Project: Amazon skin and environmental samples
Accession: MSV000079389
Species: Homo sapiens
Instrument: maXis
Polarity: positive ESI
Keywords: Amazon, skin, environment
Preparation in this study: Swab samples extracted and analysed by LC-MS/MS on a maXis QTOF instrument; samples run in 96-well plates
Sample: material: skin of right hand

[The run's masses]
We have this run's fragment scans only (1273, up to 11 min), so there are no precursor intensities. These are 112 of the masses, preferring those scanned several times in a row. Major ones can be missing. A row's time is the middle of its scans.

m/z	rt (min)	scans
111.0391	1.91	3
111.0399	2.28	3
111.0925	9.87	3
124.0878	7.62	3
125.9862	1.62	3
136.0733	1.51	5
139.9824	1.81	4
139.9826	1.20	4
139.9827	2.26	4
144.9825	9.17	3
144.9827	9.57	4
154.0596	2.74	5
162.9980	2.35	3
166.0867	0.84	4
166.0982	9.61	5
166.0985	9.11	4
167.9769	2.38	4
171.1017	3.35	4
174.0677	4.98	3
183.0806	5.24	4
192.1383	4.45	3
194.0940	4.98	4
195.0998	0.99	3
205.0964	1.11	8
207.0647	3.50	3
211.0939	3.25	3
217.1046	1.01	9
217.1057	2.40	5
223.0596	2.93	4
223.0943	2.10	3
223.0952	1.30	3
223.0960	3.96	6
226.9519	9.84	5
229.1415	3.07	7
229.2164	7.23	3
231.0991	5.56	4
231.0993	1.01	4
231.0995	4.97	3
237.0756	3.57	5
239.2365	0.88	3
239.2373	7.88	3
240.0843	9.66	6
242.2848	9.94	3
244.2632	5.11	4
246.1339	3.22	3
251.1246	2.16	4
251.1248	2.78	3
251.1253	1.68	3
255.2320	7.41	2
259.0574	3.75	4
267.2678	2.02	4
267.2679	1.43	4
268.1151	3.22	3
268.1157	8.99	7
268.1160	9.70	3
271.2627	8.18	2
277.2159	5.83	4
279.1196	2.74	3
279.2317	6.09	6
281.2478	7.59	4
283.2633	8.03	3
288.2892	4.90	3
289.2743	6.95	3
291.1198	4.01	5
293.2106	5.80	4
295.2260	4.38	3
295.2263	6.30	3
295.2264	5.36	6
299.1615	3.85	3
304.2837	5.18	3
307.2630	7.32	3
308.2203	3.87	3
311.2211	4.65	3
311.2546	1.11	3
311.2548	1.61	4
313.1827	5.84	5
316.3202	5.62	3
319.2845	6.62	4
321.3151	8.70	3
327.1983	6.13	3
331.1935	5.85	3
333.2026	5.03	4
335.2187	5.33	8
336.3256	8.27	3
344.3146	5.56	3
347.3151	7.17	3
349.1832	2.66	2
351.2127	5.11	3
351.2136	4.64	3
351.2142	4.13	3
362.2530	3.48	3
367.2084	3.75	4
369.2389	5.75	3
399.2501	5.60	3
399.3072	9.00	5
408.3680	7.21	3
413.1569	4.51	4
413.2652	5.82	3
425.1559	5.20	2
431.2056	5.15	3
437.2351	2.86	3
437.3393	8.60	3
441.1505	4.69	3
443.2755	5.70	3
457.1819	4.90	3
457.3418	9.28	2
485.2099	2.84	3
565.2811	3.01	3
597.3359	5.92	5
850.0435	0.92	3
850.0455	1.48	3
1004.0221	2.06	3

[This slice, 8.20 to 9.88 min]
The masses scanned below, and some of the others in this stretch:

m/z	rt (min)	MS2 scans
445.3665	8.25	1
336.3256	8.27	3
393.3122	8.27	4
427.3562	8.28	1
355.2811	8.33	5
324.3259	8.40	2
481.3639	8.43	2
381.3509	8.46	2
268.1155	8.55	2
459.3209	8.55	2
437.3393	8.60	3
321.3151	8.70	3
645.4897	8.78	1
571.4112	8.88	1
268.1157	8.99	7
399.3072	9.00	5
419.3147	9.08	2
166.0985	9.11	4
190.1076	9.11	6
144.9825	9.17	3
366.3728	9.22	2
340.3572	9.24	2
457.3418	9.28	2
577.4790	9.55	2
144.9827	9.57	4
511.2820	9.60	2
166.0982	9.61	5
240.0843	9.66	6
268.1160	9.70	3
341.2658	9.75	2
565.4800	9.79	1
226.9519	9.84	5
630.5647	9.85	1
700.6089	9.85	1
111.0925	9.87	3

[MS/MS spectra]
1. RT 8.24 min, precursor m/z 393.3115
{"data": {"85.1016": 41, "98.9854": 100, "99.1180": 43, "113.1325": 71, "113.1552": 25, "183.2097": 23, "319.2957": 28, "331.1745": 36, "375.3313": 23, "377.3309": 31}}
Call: Ion formula probably C21H46O4P+. A better scan would help confirm this. Some main peaks are unassigned, so the spectrum may be mixed.

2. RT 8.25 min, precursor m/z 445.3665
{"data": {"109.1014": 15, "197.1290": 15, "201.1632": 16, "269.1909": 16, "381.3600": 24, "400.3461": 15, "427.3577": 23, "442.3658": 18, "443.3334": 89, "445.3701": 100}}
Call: Ion formula probably C29H49O3+. A better scan would help confirm this. Some main peaks are unassigned, so the spectrum may be mixed.

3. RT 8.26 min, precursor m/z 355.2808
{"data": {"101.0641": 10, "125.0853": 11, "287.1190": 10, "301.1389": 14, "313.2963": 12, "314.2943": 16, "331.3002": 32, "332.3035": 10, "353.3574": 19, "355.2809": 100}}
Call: Not annotated.

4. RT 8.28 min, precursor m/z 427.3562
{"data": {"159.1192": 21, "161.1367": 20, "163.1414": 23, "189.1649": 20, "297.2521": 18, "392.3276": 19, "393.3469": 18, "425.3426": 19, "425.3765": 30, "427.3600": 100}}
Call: Ion formula probably C29H47O2+. Some main peaks are unassigned, so the spectrum may be mixed.

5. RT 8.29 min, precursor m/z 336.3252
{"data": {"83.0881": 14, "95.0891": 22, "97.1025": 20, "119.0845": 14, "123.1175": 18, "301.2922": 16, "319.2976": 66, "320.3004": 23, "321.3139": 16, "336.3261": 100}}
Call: Likely the lipid FA 22:2 amide (C22H41NO, [M+H]+).

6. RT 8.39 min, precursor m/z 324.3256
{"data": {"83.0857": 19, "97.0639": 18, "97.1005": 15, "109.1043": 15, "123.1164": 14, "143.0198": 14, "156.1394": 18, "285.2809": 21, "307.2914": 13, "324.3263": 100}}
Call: The ion is C21H42NO+. A better scan would help confirm this.

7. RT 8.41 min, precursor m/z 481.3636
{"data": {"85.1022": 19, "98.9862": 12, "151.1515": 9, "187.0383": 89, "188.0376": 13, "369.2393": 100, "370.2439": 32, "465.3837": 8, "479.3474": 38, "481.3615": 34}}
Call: Low-mass fragments fit 85.1022 C6H13+.

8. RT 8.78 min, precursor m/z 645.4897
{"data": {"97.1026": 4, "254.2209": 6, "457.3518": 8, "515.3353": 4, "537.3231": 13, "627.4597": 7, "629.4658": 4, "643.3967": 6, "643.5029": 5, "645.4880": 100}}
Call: Ion formula probably C34H70NaO9+. Another ion of the same compound would help confirm this.

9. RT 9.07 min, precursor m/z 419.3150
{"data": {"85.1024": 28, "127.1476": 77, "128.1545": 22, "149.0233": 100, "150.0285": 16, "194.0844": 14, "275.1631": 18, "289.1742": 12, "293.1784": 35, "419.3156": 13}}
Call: The ion is C26H43O4+. Likely class: Benzene and substituted derivatives.
Annotated peaks: 419.3156 C26H43O4+ precursor; 275.1631 C17H23O3+; 149.0233 C8H5O3+; 127.1476 C9H19+

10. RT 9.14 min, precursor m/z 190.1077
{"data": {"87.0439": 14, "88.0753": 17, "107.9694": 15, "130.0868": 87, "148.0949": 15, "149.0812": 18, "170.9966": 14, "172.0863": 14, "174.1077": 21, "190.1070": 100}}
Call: The ion is C8H16NO4+.
Annotated peaks: 190.1070 C8H16NO4+ precursor; 149.0812 C6H13O4+; 130.0868 C6H12NO2+; 88.0753 C4H10NO+; 87.0439 C4H7O2+

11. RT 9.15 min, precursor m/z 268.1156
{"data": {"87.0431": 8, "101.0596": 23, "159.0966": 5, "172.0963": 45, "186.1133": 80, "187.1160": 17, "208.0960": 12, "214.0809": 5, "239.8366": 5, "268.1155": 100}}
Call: Ion C11H19NNaO5+, likely [M+Na]+ of C11H19NO5; structure open.
Candidates for C11H19NO5 [M+Na]+, with the chance of each: CCC(=O)OCCN(CCOC(C)=O)C(C)=O (in silico) 0.11; 2-[formyl(2-propanoyloxyethyl)amino]ethyl propanoate, CCC(=O)OCCN(C=O)CCOC(=O)CC 0.09; something else 0.80
Annotated peaks: 268.1155 C11H19NNaO5+ precursor; 208.0960 C11H14NO3+; 186.1133 C9H16NO3+; 172.0963 C8H14NO3+; 101.0596 C5H9O2+; 87.0431 C4H7O2+

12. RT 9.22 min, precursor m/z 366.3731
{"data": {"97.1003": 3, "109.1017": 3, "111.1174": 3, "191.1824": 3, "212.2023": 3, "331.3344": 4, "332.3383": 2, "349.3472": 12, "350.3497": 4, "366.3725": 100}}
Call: Ion C24H48NO+, likely [M+H]+ of C24H47NO; structure open. Likely class: Fatty Acyls.
Annotated peaks: 366.3725 C24H48NO+ precursor; 349.3472 C24H45O+; 331.3344 C24H43+; 212.2023 C13H26NO+; 111.1174 C8H15+; 109.1017 C8H13+; 97.1003 C7H13+

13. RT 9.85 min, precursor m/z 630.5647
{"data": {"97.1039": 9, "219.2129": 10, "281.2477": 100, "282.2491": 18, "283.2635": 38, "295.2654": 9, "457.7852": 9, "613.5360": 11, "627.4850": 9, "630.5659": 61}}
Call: Mass differences fit NH3 to 613.5360.

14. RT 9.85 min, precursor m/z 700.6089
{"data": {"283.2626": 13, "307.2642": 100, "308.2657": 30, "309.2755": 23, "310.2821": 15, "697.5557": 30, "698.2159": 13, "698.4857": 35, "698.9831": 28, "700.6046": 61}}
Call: Ion formula probably C41H82NO7+. Some main peaks are unassigned, so the spectrum may be mixed.

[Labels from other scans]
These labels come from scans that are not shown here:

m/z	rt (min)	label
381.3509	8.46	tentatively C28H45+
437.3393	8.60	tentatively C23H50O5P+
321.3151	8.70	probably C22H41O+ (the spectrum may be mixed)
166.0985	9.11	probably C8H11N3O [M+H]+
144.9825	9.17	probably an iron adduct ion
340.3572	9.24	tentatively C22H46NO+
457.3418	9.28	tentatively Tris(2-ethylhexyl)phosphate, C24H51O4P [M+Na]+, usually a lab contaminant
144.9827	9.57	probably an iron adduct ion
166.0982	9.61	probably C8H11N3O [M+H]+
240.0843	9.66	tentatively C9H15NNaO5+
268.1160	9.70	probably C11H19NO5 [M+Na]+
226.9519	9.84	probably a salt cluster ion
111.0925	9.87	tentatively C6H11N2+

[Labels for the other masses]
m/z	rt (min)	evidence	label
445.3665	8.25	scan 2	tentatively C29H49O3+ (the spectrum may be mixed)
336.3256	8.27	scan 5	likely FA 22:2 amide, C22H41NO [M+H]+, usually a lab contaminant
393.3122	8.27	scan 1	tentatively C21H46O4P+ (the spectrum may be mixed)
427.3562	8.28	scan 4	tentatively C29H47O2+ (the spectrum may be mixed)
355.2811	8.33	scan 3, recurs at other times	not assigned (perhaps background, or a peak's tail)
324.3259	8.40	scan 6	probably C21H42NO+
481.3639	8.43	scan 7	not assigned
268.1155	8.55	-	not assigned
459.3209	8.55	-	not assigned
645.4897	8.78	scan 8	tentatively C34H70NaO9+
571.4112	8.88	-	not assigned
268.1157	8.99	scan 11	probably C11H19NO5 [M+Na]+
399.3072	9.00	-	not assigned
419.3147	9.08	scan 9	C26H43O4+
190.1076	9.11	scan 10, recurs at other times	C8H16NO4+ (perhaps background, or a peak's tail)
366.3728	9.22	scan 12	probably C24H47NO [M+H]+
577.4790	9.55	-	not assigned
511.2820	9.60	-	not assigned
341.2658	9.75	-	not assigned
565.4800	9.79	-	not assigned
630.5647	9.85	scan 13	not assigned
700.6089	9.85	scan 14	tentatively C41H82NO7+ (the spectrum may be mixed)